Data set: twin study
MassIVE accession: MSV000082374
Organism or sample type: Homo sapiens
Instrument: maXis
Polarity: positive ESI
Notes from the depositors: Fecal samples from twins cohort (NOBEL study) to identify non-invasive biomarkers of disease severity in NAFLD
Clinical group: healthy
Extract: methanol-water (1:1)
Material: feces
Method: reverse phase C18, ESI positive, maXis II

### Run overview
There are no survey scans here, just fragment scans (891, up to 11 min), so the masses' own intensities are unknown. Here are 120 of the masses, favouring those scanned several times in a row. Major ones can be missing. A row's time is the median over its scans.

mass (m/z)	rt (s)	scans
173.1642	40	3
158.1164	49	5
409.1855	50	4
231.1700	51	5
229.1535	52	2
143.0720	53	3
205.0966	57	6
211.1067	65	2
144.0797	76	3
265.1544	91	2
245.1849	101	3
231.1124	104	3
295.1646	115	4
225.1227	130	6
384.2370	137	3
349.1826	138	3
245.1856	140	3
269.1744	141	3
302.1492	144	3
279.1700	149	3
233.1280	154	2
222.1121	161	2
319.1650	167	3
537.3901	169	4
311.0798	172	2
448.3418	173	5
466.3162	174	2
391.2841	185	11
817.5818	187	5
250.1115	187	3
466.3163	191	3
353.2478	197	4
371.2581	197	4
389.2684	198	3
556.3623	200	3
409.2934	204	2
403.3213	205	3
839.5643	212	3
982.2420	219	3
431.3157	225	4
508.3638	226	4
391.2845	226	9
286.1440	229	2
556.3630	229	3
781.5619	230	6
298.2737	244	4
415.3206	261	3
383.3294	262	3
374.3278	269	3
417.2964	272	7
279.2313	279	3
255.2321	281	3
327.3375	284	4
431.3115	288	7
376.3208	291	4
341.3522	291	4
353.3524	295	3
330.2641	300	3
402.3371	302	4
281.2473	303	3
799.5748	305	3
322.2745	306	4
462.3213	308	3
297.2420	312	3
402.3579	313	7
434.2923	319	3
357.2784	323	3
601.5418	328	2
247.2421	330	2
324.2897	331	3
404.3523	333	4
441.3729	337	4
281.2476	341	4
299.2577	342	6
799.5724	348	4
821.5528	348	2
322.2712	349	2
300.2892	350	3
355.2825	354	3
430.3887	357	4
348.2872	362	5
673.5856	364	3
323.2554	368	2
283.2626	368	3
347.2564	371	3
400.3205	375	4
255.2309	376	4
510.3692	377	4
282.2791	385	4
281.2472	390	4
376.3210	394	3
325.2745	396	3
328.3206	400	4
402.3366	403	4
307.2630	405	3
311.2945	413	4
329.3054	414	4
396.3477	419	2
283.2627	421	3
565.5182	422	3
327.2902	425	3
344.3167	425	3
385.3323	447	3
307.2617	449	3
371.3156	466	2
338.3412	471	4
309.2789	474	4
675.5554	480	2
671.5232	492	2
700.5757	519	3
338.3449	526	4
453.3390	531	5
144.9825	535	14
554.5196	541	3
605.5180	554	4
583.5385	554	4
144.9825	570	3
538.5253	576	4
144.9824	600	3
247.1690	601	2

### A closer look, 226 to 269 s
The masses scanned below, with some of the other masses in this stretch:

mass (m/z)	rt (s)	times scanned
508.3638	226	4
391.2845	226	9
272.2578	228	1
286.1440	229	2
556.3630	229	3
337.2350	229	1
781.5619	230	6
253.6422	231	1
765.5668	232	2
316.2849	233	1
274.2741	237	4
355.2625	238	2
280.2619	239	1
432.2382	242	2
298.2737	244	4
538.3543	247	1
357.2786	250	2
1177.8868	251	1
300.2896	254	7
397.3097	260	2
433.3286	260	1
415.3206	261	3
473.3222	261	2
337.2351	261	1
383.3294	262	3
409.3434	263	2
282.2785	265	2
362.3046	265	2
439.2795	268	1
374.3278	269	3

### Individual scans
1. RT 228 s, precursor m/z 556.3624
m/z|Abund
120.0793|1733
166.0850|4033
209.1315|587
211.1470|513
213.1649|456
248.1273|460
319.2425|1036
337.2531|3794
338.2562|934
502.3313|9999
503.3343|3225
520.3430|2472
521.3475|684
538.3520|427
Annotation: Level 3: C33H49NO6 | [M+H]+ | Phe-CA or isomer | O=C(CCC(C)C1CCC2C3C(O)CC4CC(O)CCC4(C)C3CC(O)C12C)NC(Cc1ccccc1)C(=O)O.
Peak assignments:
- m/z 502.3313 C33H44NO3+
- m/z 248.1273 C14H18NO3+
- m/z 211.1470 C16H19+
- m/z 209.1315 C16H17+
- m/z 166.0850 C9H12NO2+
- m/z 120.0793 C8H10N+

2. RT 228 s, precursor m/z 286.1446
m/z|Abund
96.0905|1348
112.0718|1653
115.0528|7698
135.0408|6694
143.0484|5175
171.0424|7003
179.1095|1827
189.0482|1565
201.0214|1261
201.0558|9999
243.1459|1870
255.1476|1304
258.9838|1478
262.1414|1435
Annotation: Composition C17H20NO3+; not identified further. This scan alone may not settle the call.

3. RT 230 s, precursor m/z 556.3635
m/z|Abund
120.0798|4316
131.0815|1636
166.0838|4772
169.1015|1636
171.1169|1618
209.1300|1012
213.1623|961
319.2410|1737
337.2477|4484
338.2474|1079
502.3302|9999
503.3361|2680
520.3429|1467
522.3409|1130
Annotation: [M+H]+ of C33H49NO6; probably Phe-CA, CC(CCC(=O)NC(Cc1ccccc1)C(=O)O)C1CCC2C3C(O)CC4CC(O)CCC4(C)C3CC(O)C12C or a near isomer. (p = 0.88). Likely class: Steroids and steroid derivatives.
Peak assignments:
- m/z 502.3302 C33H44NO3+
- m/z 338.2474 C23H32NO+
- m/z 319.2410 C24H31+
- m/z 213.1623 C16H21+
- m/z 209.1300 C16H17+
- m/z 171.1169 C13H15+
- m/z 120.0798 C8H10N+
Structure candidates for C33H49NO6 [M+H]+, most likely first:
- Phe-CA, CC(CCC(=O)NC(Cc1ccccc1)C(=O)O)C1CCC2C3C(O)CC4CC(O)CCC4(C)C3CC(O)C12C: 0.22
- not listed: 0.78

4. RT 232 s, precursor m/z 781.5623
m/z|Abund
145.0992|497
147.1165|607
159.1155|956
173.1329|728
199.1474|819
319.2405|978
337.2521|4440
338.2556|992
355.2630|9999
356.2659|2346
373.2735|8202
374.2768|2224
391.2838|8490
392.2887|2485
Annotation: Composition C48H77O8+; not identified further. (p = 1.00). Likely class: Steroids and steroid derivatives.
Peak assignments:
- m/z 391.2838 C24H39O4+
- m/z 373.2735 C24H37O3+
- m/z 355.2630 C24H35O2+
- m/z 337.2521 C24H33O+
- m/z 319.2405 C24H31+
- m/z 199.1474 C15H19+
- m/z 159.1155 C12H15+
- m/z 147.1165 C11H15+
- m/z 145.0992 C11H13+

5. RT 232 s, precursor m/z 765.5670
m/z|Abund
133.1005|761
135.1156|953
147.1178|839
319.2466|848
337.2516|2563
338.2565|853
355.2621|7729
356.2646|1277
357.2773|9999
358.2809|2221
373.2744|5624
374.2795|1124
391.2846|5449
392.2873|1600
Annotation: Best ion formula, uncertain: C48H77O7+. (p = 0.76).
Peak assignments:
- m/z 391.2846 C24H39O4+
- m/z 357.2773 C24H37O2+
- m/z 355.2621 C24H35O2+
- m/z 337.2516 C24H33O+
- m/z 319.2466 C17H35O5+
- m/z 135.1156 C10H15+
- m/z 133.1005 C10H13+

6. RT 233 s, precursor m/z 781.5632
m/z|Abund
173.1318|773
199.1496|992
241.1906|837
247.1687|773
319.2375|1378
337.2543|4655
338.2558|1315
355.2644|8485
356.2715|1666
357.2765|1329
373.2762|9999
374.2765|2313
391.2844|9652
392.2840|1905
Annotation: Composition C48H77O8+; not identified further.

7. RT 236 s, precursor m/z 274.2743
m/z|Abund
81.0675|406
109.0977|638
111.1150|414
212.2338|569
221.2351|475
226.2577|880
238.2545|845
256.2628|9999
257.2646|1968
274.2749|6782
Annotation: Precursor loses H2O to 256.2628. Formula candidates: C16H36NO2+ 0.80. If right, neutral C16H35NO2, [M+H]+. Assuming C16H36NO2+: fragment formulas: 256.2628 C16H34NO+, 111.1150 C8H15+.

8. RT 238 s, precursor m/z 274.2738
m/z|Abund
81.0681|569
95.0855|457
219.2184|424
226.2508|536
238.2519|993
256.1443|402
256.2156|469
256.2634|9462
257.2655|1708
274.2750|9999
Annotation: Precursor loses H2O to 256.2634, 2 H2O to 238.2519. Formula candidates: C16H36NO2+ 0.84. If right, neutral C16H35NO2, [M+H]+. Assuming C16H36NO2+: assigned ions: 256.2634 C16H34NO+, 238.2519 C16H32N+, 226.2508 C15H32N+, 95.0855 C7H11+.

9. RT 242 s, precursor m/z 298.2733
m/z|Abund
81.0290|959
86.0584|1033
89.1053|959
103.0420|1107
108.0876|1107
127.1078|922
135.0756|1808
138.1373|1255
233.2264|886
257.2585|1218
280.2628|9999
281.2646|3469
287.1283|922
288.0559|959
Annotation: Composition C18H36NO2+; not identified further. (p = 0.98).
Peak assignments:
- m/z 280.2628 C18H34NO+
- m/z 233.2264 C17H29+
- m/z 86.0584 C4H8NO+
Structure candidates for C18H35NO2 [M+H]+, most likely first:
- 3-dehydrosphingosine, CCCCCCCCCCCCCC=CC(=O)C(N)CO: 0.10
- not listed: 0.90

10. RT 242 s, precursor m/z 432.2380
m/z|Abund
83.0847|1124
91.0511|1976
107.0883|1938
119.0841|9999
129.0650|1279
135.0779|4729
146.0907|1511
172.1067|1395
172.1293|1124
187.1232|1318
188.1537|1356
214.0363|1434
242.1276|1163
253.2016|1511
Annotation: Best ion formula, uncertain: C24H34NO6+.

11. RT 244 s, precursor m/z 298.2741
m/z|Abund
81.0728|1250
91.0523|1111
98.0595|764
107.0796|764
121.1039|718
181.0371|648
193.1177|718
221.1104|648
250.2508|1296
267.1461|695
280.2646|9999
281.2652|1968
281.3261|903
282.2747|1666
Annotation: Best ion formula, uncertain: C18H36NO2+. This scan alone may not settle the call.

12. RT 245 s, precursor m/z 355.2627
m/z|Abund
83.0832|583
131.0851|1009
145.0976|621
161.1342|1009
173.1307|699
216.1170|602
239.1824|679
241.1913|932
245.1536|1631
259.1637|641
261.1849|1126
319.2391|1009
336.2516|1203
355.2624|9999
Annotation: Best ion formula, uncertain: C24H35O2+.

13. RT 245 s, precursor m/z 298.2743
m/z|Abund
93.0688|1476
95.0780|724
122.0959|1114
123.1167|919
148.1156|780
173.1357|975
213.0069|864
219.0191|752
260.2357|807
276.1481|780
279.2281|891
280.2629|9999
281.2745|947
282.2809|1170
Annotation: Likely formula C18H35NO2 ([M+H]+, ion C18H36NO2+). (p = 0.79).
Peak assignments:
- m/z 280.2629 C18H34NO+
- m/z 123.1167 C9H15+
- m/z 122.0959 C8H12N+
- m/z 93.0688 C7H9+

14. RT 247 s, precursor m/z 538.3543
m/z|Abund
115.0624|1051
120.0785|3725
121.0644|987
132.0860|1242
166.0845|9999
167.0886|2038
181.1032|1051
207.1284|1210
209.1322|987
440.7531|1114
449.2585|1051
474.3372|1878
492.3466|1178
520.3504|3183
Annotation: Likely formula C33H47NO5 ([M+H]+, ion C33H48NO5+). (p = 0.81). Likely class: Steroids and steroid derivatives. This scan alone may not settle the call.
Peak assignments:
- m/z 492.3466 C32H46NO3+
- m/z 474.3372 C32H44NO2+
- m/z 209.1322 C16H17+
- m/z 166.0845 C9H12NO2+
- m/z 121.0644 C8H9O+
Structure candidates for C33H47NO5 [M+H]+, most likely first:
- CC(CCC(=O)NC(Cc1ccccc1)C(=O)O)C1CCC2C3CCC4CC(O)CCC4(C)C3CC(=O)C12C (in silico): 0.14
- not listed: 0.86

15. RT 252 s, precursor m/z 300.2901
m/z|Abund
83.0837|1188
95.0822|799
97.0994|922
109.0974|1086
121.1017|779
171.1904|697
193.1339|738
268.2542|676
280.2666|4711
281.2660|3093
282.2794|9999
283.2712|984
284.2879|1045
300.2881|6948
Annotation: Composition C18H38NO2+; not identified further.

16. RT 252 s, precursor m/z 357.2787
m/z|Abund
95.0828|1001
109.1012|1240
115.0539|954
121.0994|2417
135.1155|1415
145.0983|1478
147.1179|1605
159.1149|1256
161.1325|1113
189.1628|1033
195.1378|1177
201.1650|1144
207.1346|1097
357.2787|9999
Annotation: Composition C24H37O2+; not identified further.

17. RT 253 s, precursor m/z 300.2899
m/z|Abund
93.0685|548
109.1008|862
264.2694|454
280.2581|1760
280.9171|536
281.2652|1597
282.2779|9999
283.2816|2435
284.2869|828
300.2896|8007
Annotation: Likely formula C18H37NO2 ([M+H]+, ion C18H38NO2+). This scan alone may not settle the call. (p = 0.76).
Peak assignments:
- m/z 300.2896 C18H38NO2+ precursor
- m/z 282.2779 C18H36NO+
- m/z 109.1008 C8H13+
- m/z 93.0685 C7H9+

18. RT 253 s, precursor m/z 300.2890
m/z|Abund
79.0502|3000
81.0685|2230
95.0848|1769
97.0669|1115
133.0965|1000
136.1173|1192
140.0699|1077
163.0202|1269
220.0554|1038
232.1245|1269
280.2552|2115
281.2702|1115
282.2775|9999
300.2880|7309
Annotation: Composition C18H38NO2+; not identified further. (p = 0.98).
Peak assignments:
- m/z 300.2880 C18H38NO2+ precursor
- m/z 282.2775 C18H36NO+
- m/z 95.0848 C7H11+
- m/z 81.0685 C6H9+

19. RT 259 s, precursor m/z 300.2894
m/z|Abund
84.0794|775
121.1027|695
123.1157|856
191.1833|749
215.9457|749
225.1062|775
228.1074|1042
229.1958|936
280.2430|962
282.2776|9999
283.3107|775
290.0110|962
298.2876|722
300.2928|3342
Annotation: Composition C18H38NO2+; not identified further. (p = 0.99).
Peak assignments:
- m/z 282.2776 C18H36NO+
- m/z 123.1157 C9H15+
- m/z 84.0794 C5H10N+

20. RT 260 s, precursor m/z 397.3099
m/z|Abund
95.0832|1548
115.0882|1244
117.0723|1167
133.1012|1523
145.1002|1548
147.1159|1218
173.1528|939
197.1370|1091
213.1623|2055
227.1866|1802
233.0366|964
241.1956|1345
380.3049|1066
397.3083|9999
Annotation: Best ion formula, uncertain: C27H41O2+.

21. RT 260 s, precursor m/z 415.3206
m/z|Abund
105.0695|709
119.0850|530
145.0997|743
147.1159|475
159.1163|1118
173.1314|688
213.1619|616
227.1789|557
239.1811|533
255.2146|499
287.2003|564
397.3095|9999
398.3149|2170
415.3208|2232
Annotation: Composition C27H43O3+; not identified further. (p = 1.00). Likely class: Steroids and steroid derivatives.
Peak assignments:
- m/z 415.3208 C27H43O3+ precursor
- m/z 397.3095 C27H41O2+
- m/z 287.2003 C19H27O2+
- m/z 227.1789 C17H23+
- m/z 213.1619 C16H21+
- m/z 173.1314 C13H17+
- m/z 159.1163 C12H15+
- m/z 147.1159 C11H15+
- m/z 145.0997 C11H13+
- m/z 119.0850 C9H11+
- m/z 105.0695 C8H9+

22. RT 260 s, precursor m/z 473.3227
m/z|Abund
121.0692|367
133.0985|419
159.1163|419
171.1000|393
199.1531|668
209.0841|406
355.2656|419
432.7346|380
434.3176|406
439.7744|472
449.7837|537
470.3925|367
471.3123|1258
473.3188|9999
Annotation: Low-mass fragments fit 159.1163 C12H15+.

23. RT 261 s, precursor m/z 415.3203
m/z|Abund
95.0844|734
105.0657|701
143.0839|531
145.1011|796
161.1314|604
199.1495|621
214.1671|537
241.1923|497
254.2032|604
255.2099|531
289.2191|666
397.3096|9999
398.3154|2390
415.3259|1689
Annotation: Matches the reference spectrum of trihydroxycholestanoic acid. Formula C27H46O5, ion [M+H-2H2O]+, structure CC(CCCC(C)C(=O)O)C1CCC2C3C(O)CC4CC(O)CCC4(C)C3CC(O)C12C. Belongs to Steroids and steroid derivatives.
Peak assignments:
- m/z 397.3096 C27H41O2+
- m/z 255.2099 C19H27+
- m/z 241.1923 C18H25+
- m/z 161.1314 C12H17+
- m/z 145.1011 C11H13+
- m/z 143.0839 C11H11+
- m/z 95.0844 C7H11+

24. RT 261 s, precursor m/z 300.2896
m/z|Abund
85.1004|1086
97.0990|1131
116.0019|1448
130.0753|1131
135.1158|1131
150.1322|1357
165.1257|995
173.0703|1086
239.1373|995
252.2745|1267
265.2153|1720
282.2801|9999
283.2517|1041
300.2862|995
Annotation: Composition C18H38NO2+; not identified further. This scan alone may not settle the call.

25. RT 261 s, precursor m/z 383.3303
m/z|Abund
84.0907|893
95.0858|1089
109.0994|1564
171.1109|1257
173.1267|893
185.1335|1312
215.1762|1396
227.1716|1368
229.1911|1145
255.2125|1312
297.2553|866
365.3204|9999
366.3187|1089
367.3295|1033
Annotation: Composition C27H43O+; not identified further. (p = 0.99). Likely class: Steroids and steroid derivatives.
Peak assignments:
- m/z 365.3204 C27H41+
- m/z 297.2553 C22H33+
- m/z 109.0994 C8H13+
- m/z 95.0858 C7H11+
Structure candidates, most likely first:
- 7-dehydrodesmosterol, CC(C)=CCCC(C)C1CCC2C3=CC=C4CC(O)CCC4(C)C3CCC21C as [M+H]+: 0.27
- CC=C(C)CCC(C)C1CCC2C3=CC=C4CC(O)CCC4(C)C3CCC21C as [M+H]+: 0.07
- CC(C)=CCCC(C)C1CC=C2C3=C(CCC21C)C1(C)CCC(O)CC1CC3 as [M+H]+: 0.06
- cholesta-5,7-dien-3beta,25-diol, CC(CCCC(C)(C)O)C1CCC2C3=CC=C4CC(O)CCC4(C)C3CCC21C as [M+H-H2O]+: 0.05
- not listed: 0.55

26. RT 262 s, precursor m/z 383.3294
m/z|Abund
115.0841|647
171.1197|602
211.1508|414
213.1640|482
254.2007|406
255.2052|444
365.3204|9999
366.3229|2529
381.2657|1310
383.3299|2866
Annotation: Likely formula C27H42O ([M+H]+, ion C27H43O+). (p = 0.90). Likely class: Steroids and steroid derivatives.
Peak assignments:
- m/z 383.3299 C27H43O+ precursor
- m/z 365.3204 C27H41+
- m/z 213.1640 C16H21+
Structure candidates, most likely first:
- 7-dehydrodesmosterol, CC(C)=CCCC(C)C1CCC2C3=CC=C4CC(O)CCC4(C)C3CCC21C as [M+H]+: 0.35
- cholesta-5,7-dien-3beta,25-diol, CC(CCCC(C)(C)O)C1CCC2C3=CC=C4CC(O)CCC4(C)C3CCC21C as [M+H-H2O]+: 0.10
- CC(C)CCCC(C)C1CCC2C3=CC=C4CC(O)CCC4(C)C3=CCC21C as [M+H]+: 0.10
- not listed: 0.45

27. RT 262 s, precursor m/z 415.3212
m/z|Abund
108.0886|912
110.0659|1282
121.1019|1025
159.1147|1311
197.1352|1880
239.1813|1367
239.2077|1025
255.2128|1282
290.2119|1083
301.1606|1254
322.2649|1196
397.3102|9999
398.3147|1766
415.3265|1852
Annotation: Composition C27H43O3+; not identified further. (p = 0.95).
Peak assignments:
- m/z 397.3102 C27H41O2+
- m/z 322.2649 C24H34+•
- m/z 159.1147 C12H15+

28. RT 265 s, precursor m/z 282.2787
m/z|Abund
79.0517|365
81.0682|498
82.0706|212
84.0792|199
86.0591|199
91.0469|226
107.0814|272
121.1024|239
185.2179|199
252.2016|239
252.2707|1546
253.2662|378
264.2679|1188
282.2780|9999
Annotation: Composition C18H36NO+; not identified further.

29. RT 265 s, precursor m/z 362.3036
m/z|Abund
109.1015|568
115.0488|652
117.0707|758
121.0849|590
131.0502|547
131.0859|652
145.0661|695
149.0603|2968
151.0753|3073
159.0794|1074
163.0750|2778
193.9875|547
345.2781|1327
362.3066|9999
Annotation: Low-mass fragments fit 131.0859 C10H11+, 121.0849 C5H13O3+, 115.0488 C4H7N2O2+, 109.1015 C8H13+.

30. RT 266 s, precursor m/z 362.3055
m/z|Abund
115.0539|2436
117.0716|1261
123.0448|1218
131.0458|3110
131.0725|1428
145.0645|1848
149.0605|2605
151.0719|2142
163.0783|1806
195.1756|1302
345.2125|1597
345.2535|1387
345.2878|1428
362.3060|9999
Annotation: Best ion formula, uncertain: C23H40NO2+.

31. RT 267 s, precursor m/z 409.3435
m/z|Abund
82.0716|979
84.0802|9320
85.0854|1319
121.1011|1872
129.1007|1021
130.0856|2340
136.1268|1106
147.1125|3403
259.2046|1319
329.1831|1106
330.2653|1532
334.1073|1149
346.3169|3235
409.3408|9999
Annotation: Likely the lipid FA 18:2 amide of lysine (C24H44N2O3, [M+H]+). (p = 0.76).
Peak assignments:
- m/z 409.3408 C24H45N2O3+ precursor
- m/z 330.2653 C21H34N2O+•
- m/z 147.1125 C6H15N2O2+
- m/z 130.0856 C6H12NO2+
- m/z 129.1007 C6H13N2O+
- m/z 121.1011 C9H13+
- m/z 84.0802 C5H10N+

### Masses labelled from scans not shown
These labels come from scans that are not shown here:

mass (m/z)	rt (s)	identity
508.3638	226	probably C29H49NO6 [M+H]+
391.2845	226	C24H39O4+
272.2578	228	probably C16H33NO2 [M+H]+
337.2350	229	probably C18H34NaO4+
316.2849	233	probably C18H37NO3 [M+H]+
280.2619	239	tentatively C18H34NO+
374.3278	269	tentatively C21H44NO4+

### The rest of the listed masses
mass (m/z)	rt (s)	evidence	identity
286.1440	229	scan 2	probably C17H20NO3+
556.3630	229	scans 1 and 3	likely Phe-CA or an isomer, C33H49NO6 [M+H]+
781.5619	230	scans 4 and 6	C48H77O8+
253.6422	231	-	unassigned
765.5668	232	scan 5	tentatively C48H77O7+
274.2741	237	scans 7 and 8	unassigned
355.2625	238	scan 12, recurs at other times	tentatively C24H35O2+ (perhaps background, or a peak's tail)
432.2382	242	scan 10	tentatively C24H34NO6+
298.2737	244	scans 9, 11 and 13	probably C18H35NO2 [M+H]+
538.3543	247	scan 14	probably C33H47NO5 [M+H]+
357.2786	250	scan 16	probably C24H37O2+
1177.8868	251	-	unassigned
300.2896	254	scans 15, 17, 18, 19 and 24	probably C18H37NO2 [M+H]+
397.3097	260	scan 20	tentatively C27H41O2+
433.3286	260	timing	probably [M+H-H2O]+ of the molecule that gives 415.3206 (putatively trihydroxycholestanoic acid)
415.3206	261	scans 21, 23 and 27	putatively trihydroxycholestanoic acid, C27H46O5 [M+H-2H2O]+
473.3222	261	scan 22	unassigned
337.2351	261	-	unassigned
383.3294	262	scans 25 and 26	probably C27H42O [M+H]+
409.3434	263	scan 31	likely FA 18:2 amide of lysine, C24H44N2O3 [M+H]+
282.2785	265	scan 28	probably C18H36NO+
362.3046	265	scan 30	tentatively C23H40NO2+
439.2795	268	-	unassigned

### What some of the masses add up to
- At 261 s, 2 masses probably come from one molecule, putatively trihydroxycholestanoic acid (C27H46O5): 415.3206 [M+H-2H2O]+ and 433.3286 [M+H-H2O]+.